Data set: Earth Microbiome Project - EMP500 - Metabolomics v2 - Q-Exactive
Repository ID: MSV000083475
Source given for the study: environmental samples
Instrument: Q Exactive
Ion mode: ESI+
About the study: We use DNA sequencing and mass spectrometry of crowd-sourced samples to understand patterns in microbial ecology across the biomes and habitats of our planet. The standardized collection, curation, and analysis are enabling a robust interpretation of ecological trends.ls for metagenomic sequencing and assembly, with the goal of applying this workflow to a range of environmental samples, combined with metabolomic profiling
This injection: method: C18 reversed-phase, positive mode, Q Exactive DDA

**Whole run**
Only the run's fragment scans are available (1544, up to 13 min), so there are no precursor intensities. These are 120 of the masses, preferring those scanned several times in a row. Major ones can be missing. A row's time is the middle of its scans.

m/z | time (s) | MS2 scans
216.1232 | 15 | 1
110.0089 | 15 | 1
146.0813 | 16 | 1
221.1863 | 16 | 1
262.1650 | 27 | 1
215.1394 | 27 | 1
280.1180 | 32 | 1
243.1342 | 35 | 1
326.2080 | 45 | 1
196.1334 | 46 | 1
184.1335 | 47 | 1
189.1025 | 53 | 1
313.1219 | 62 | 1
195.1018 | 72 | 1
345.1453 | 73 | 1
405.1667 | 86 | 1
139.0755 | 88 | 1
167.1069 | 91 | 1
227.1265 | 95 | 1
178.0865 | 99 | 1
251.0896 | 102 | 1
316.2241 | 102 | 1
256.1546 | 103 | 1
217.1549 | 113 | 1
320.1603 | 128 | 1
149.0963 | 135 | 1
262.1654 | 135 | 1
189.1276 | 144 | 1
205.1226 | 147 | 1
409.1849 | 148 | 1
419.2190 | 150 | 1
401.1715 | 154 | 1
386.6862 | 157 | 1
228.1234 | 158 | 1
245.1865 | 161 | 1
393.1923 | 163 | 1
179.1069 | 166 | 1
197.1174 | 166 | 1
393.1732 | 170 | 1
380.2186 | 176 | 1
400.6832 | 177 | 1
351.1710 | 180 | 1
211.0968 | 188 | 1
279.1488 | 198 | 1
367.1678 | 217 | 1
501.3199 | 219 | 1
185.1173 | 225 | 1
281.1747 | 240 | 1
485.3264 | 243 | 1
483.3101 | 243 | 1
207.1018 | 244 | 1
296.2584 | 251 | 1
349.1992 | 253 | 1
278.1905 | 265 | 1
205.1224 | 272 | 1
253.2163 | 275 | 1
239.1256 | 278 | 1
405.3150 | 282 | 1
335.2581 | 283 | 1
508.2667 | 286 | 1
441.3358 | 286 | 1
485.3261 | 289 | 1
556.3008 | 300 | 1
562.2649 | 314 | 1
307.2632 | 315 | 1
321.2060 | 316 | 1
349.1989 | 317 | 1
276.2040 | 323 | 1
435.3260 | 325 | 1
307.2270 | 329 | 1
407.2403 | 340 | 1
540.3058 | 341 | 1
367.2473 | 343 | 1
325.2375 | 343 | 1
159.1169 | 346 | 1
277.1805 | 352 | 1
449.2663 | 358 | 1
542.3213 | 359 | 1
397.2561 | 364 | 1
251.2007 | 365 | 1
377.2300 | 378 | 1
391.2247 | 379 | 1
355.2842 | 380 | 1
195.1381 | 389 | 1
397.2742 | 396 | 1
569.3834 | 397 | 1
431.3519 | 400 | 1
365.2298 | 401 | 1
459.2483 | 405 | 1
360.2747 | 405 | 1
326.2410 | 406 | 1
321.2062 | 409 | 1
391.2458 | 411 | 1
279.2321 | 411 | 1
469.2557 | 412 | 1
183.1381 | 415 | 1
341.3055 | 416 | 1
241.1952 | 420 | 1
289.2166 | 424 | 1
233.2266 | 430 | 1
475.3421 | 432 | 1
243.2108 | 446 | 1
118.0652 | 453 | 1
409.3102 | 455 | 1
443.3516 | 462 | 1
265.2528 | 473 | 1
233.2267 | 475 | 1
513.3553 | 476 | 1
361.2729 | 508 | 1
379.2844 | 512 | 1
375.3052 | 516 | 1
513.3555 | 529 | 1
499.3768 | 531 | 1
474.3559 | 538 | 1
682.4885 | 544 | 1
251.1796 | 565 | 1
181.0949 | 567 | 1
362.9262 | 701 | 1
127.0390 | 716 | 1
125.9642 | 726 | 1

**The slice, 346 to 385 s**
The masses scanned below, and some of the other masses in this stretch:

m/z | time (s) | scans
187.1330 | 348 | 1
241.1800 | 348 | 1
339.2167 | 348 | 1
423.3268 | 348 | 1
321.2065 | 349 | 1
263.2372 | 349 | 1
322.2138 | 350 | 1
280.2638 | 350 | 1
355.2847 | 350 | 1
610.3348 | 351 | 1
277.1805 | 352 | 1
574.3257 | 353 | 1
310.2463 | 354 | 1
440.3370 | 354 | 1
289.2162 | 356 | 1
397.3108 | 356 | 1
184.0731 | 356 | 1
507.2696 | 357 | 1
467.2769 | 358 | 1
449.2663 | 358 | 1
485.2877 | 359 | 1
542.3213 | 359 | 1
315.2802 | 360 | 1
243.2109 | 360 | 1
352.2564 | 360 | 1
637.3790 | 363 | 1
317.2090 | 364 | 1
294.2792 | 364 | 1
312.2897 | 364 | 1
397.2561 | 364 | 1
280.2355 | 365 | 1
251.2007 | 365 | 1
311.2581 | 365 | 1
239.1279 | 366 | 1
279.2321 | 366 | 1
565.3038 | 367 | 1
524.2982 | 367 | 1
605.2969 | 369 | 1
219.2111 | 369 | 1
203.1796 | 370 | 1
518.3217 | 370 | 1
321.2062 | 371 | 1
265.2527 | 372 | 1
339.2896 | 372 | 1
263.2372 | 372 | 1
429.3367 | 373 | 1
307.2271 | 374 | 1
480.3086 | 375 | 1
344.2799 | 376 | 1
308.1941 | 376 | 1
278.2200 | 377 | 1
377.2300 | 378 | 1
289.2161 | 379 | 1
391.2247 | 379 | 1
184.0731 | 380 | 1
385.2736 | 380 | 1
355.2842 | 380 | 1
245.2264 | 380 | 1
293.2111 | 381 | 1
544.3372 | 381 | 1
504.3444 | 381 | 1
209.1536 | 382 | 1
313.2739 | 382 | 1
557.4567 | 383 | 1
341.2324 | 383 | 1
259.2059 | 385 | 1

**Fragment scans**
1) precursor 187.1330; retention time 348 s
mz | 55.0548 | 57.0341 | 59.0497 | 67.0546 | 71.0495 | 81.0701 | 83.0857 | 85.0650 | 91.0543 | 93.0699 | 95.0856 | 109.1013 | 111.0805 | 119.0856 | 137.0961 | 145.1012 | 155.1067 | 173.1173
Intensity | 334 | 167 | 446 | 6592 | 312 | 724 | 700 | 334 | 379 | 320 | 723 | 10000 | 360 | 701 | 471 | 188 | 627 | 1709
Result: Assigned product ions: 173.1173 C9H17O3+, 109.1013 C8H13+, 67.0546 C5H7+. Composition C10H19O3+; not identified further.

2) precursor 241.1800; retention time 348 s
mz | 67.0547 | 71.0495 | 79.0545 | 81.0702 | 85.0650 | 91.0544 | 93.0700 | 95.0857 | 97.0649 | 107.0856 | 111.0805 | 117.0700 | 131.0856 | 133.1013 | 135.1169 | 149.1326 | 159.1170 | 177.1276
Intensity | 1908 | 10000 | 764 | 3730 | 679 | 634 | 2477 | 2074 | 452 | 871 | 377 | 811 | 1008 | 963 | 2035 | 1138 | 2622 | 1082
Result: C14H25O3+; most likely C14H24O3 as [M+H]+. No structure assigned.
Chance of each structure for C14H24O3 [M+H]+:
0.21 methyl 12-methoxydodeca-9,11-dienoate, COC=CC=CCCCCCCCC(=O)OC
0.79 other

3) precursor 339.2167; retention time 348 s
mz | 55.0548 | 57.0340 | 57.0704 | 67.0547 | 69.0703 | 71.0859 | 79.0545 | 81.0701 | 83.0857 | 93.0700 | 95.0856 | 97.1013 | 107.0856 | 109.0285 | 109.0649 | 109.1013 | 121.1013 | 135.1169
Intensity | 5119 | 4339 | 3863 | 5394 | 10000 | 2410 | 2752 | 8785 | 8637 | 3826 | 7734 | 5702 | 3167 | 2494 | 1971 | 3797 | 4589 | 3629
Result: Composition C19H31O5+; not identified further.

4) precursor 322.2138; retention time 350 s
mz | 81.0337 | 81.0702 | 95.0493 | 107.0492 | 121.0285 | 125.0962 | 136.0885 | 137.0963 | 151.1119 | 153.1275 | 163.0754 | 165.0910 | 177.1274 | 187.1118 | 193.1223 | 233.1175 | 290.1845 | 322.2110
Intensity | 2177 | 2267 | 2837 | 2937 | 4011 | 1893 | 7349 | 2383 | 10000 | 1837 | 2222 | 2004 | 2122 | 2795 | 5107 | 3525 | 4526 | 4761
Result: Low-mass fragments fit 151.1119 C10H15O+, 137.0963 C9H13O+, 107.0492 C7H7O+, 95.0493 C6H7O+, 81.0702 C6H9+. Ranked ion formulas (unconfirmed): C15H33NO4P+ 0.10. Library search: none.

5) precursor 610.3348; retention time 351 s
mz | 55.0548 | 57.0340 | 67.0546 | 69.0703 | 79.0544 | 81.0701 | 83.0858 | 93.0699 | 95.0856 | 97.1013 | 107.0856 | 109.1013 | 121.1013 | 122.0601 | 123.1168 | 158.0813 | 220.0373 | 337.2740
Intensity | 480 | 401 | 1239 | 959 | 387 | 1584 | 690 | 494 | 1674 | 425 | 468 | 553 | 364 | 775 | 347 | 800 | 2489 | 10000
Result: Low-mass fragments fit 158.0813 C7H12NO3+, 95.0856 C7H11+, 81.0701 C6H9+, 69.0703 C5H9+, 67.0546 C5H7+. Ranked ion formulas (unconfirmed): C28H53NO11P+ 0.20. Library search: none.

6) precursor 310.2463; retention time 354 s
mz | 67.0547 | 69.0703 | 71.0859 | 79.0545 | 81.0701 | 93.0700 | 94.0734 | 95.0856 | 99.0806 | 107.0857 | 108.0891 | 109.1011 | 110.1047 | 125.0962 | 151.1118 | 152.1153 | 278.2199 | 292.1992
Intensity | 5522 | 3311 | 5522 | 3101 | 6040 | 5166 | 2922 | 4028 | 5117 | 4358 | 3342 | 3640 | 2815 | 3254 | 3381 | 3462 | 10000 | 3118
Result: Mass differences fit CH4O to 278.2199. Composition C19H33O3+; not identified further. What was isolated is the M+1 isotope of that ion.

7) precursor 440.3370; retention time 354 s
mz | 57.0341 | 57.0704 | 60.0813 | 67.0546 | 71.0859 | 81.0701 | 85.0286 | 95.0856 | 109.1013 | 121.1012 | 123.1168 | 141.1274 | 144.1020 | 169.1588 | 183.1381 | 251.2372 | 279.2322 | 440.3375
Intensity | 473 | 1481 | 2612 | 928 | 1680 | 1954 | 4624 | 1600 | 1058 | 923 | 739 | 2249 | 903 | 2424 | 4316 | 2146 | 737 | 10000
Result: Peaks explained: 183.1381 C11H19O2+, 169.1588 C11H21O+, 85.0286 C4H5O2+, 60.0813 C3H10N+. Level 3: CAR 18:2;O | C25H45NO5 | [M+H]+. The places of the oxygens and of any double bond are not determined.

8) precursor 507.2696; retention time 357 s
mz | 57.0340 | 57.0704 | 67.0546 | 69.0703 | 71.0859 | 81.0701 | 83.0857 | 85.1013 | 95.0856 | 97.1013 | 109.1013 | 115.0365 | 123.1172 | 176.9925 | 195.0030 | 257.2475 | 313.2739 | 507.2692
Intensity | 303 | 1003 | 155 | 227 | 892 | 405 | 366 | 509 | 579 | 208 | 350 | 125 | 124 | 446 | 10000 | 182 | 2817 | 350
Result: Fragments: 313.2739 C19H37O3+, 195.0030 C3H9NaO6P+. Probably LPG 16:0, C22H45O9P, as [M+Na]+.

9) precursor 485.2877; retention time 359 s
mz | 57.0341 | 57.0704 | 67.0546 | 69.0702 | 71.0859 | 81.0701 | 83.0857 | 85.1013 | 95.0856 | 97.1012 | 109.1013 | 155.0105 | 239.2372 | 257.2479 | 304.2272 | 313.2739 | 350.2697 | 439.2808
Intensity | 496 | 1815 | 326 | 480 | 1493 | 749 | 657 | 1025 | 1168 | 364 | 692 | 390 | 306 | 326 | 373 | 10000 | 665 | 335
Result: Appears at about the same time as scan 8, and together they fit one molecule, C22H45O9P, as [M+Na]+ there and [M+H]+ here. Tentatively the lipid LPG 16:0 (C22H45O9P, [M+H]+).

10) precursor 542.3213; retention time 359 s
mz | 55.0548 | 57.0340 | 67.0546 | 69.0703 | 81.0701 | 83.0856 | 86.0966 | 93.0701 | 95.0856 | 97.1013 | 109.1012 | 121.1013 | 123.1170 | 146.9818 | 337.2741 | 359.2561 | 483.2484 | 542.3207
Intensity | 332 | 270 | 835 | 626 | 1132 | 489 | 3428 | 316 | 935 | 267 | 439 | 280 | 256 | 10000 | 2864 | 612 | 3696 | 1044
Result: C26H50NNaO7P+; most likely C26H50NO7P as [M+Na]+. No structure assigned.

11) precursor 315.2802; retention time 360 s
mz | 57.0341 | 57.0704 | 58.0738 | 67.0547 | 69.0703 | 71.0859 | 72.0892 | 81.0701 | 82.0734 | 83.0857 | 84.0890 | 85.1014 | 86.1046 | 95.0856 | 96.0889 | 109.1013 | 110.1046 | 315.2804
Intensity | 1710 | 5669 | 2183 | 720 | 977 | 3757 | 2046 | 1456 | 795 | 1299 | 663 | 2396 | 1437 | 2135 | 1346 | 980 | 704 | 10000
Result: Low-mass fragments fit 95.0856 C7H11+, 85.1014 C6H13+, 71.0859 C5H11+, 57.0704 C4H9+, 57.0341 C3H5O+. Ranked ion formulas (unconfirmed): C21H35N2+ 0.18. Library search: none.

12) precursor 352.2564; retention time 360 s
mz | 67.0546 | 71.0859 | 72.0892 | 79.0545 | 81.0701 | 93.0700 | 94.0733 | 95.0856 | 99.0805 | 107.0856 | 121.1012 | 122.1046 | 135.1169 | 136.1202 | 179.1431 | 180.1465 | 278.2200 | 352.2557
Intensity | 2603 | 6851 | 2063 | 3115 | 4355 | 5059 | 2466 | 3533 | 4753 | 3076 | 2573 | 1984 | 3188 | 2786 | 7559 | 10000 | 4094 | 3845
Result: Composition C21H35O4+; not identified further. What was isolated is the M+1 isotope of that ion.

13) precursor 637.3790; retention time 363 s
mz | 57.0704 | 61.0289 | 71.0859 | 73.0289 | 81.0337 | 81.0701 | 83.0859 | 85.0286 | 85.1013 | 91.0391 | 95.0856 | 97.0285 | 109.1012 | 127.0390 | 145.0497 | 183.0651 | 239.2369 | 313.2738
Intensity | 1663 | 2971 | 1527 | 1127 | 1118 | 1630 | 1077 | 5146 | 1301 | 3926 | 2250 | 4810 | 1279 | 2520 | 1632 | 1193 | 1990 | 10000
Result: Mass differences fit C12H20O10 to 313.2738. Best ion formula, uncertain: C31H57O13+.

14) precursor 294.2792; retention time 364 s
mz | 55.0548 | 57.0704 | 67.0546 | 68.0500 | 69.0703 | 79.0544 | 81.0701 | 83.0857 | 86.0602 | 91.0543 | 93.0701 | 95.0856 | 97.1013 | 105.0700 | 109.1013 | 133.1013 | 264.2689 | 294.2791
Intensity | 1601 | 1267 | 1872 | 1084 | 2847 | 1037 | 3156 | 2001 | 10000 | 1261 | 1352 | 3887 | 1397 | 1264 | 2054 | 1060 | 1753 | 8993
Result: Fragment formulas: 95.0856 C7H11+, 86.0602 C4H8NO+, 81.0701 C6H9+. Composition C19H36NO+; not identified further.

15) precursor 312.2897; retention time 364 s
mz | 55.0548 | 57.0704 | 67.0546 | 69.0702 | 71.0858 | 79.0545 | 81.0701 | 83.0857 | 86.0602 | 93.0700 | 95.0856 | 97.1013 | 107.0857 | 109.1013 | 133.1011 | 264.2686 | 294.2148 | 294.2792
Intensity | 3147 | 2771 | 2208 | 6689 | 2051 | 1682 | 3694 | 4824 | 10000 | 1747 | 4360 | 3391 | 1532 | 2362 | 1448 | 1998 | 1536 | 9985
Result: Mass differences fit H2O to 294.2792. Assigned product ions: 294.2792 C19H36NO+, 86.0602 C4H8NO+, 69.0702 C5H9+. Tentatively the lipid SPB 19:2;O2 (C19H37NO2, [M+H]+).

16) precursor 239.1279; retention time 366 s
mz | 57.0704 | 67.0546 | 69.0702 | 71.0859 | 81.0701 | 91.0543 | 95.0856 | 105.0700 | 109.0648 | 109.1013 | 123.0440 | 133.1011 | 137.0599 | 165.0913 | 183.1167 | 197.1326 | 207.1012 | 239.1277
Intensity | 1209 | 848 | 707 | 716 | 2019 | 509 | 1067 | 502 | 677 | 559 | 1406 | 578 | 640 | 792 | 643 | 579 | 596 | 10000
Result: Assigned product ions: 123.0440 C7H7O2+, 81.0701 C6H9+. C13H19O4+; most likely C13H18O4 as [M+H]+. No structure assigned.

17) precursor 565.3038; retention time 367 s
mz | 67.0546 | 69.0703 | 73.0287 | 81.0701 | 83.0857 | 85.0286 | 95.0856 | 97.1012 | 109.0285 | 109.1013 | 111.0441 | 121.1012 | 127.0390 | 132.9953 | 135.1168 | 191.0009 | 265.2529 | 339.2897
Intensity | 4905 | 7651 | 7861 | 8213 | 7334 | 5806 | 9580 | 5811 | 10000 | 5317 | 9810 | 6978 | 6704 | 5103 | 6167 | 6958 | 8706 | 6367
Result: Low-mass fragments fit 111.0441 C6H7O2+, 109.0285 C6H5O2+, 95.0856 C7H11+, 81.0701 C6H9+, 73.0287 C3H5O2+. Ranked ion formulas (unconfirmed): C27H49O10S+ 0.67. Top candidate: [M+H]+ of C27H48O10S. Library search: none.

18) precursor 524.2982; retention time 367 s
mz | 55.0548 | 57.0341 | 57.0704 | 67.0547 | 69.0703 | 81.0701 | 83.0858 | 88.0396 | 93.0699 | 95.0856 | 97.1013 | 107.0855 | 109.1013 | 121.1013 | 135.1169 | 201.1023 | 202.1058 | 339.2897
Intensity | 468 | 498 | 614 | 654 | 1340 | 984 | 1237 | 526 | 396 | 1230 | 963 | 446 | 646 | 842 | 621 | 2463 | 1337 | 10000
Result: Composition C24H47NO9P+; not identified further. Likely class: Glycerophospholipids.

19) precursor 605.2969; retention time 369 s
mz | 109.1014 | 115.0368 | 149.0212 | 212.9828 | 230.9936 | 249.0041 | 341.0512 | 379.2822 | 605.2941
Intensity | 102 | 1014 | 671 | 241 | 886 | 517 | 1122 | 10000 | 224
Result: C27H50NaO11S+; most likely C27H50O11S as [M+Na]+. No structure assigned. Likely class: Glycerolipids.

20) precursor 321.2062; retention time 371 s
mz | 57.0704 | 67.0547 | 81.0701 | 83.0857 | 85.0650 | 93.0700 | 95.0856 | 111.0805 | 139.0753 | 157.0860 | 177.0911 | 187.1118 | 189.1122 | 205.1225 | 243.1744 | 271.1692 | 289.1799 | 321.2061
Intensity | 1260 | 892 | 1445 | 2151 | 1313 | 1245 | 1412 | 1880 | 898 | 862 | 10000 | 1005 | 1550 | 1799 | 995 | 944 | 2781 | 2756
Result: C19H29O4+; most likely C19H28O4 as [M+H]+. No structure assigned.

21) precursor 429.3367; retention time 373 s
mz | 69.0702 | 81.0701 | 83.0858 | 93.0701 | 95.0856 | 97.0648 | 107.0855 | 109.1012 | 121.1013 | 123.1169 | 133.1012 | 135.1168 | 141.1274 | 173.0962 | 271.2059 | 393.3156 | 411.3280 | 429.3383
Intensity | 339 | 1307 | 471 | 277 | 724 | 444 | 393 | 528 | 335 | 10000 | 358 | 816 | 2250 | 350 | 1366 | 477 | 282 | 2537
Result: C28H45O3+; most likely C28H44O3 as [M+H]+. No structure assigned. Likely class: Steroids and steroid derivatives.

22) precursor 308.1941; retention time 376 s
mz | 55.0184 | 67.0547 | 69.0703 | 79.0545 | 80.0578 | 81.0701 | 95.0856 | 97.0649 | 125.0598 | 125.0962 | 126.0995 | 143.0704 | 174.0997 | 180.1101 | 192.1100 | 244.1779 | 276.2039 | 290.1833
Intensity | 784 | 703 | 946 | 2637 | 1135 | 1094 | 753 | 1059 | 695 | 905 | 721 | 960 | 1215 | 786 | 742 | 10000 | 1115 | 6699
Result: Mass differences fit H2O to 290.1833, CH2O2 + H2O to 244.1779. Composition C18H27O4+; not identified further. What was isolated is the M+1 isotope of that ion.

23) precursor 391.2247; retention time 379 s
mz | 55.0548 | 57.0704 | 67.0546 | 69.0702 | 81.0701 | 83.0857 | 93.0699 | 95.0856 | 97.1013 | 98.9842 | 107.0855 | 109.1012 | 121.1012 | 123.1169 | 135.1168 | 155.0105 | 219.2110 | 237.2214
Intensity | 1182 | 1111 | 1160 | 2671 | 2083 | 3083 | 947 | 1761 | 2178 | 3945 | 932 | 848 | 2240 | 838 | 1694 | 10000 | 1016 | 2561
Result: Composition C21H36KO4+; not identified further. This ion alone may not settle the call.

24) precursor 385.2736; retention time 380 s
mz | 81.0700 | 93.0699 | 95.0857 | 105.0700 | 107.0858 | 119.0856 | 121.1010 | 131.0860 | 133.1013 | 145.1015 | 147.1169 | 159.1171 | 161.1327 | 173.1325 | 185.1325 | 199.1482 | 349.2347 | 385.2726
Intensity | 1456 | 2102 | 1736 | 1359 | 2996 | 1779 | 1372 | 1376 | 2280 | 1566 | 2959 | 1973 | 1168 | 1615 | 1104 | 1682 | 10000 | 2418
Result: Composition C25H37O3+; not identified further.

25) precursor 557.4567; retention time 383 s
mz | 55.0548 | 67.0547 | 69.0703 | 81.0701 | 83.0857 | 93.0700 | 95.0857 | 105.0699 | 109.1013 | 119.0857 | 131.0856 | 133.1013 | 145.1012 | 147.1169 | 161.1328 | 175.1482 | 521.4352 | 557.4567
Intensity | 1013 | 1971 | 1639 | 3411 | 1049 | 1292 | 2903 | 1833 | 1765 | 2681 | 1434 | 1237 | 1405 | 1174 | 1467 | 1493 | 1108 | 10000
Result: Peaks explained: 119.0857 C9H11+, 109.1013 C8H13+, 105.0699 C8H9+, 95.0857 C7H11+, 81.0701 C6H9+, 67.0547 C5H7+. Composition C36H61O4+; not identified further.

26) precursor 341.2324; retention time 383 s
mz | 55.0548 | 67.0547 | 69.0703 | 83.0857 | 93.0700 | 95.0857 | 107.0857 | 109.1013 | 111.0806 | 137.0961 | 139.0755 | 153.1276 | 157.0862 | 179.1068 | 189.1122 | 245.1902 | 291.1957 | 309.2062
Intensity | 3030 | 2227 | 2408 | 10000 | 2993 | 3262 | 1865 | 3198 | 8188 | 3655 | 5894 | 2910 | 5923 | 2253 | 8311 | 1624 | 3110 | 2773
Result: Fragments: 189.1122 C9H17O4+, 83.0857 C6H11+. Composition C19H33O5+; not identified further.

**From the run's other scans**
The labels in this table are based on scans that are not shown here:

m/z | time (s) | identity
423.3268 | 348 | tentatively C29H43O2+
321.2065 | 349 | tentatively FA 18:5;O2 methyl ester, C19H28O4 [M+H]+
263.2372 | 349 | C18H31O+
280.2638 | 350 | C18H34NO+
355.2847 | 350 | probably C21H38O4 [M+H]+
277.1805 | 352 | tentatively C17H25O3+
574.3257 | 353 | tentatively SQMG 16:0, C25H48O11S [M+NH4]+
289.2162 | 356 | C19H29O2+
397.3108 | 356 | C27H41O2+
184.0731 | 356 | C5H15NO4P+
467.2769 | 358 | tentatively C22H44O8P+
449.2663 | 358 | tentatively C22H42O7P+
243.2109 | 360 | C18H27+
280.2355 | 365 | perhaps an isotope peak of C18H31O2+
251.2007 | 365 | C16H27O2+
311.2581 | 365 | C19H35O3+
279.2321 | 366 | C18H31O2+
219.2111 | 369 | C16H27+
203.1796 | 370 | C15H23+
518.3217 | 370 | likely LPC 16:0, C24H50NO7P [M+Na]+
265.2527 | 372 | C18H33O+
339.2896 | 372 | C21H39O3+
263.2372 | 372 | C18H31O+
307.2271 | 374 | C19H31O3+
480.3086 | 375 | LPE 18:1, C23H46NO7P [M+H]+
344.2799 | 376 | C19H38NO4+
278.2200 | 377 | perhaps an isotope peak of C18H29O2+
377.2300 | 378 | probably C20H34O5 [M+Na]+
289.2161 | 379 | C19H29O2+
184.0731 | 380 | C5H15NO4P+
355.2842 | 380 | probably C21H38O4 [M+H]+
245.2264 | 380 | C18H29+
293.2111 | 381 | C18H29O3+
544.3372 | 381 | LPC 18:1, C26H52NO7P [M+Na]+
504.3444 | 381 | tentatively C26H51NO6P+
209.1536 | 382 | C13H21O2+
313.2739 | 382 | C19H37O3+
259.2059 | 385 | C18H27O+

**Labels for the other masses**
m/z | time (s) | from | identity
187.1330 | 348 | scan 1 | C10H19O3+
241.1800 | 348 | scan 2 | probably C14H24O3 [M+H]+
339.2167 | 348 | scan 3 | C19H31O5+
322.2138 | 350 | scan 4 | unknown
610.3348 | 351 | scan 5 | unknown
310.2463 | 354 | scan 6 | perhaps an isotope peak of C19H33O3+
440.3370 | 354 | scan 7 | CAR 18:2;O, C25H45NO5 [M+H]+
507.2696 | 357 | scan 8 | likely LPG 16:0, C22H45O9P [M+Na]+
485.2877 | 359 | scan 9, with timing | probably [M+H]+ of the molecule that gives 507.2696 (likely LPG 16:0)
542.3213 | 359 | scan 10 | probably C26H50NO7P [M+Na]+
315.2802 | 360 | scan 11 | unknown
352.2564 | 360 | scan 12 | perhaps an isotope peak of C21H35O4+
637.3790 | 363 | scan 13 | tentatively C31H57O13+
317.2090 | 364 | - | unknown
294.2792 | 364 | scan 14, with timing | probably [M+H-H2O]+ of the molecule that gives 312.2897 (tentatively SPB 19:2;O2)
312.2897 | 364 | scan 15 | tentatively SPB 19:2;O2, C19H37NO2 [M+H]+
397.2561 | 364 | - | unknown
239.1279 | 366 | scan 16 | probably C13H18O4 [M+H]+
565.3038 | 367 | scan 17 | unknown
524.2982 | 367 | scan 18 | C24H47NO9P+
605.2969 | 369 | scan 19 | probably C27H50O11S [M+Na]+
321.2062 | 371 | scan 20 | probably C19H28O4 [M+H]+
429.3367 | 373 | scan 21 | probably C28H44O3 [M+H]+
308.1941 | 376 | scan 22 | perhaps an isotope peak of C18H27O4+
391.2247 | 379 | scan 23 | probably C21H36KO4+
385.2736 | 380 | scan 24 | C25H37O3+
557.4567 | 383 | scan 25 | C36H61O4+
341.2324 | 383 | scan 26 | C19H33O5+

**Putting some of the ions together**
- At 357 s, 2 masses probably come from one molecule, likely LPG 16:0 (C22H45O9P): 507.2696 [M+Na]+ and 485.2877 [M+H]+.
- At 364 s, 2 masses probably come from one molecule, tentatively SPB 19:2;O2 (C19H37NO2): 312.2897 [M+H]+ and 294.2792 [M+H-H2O]+.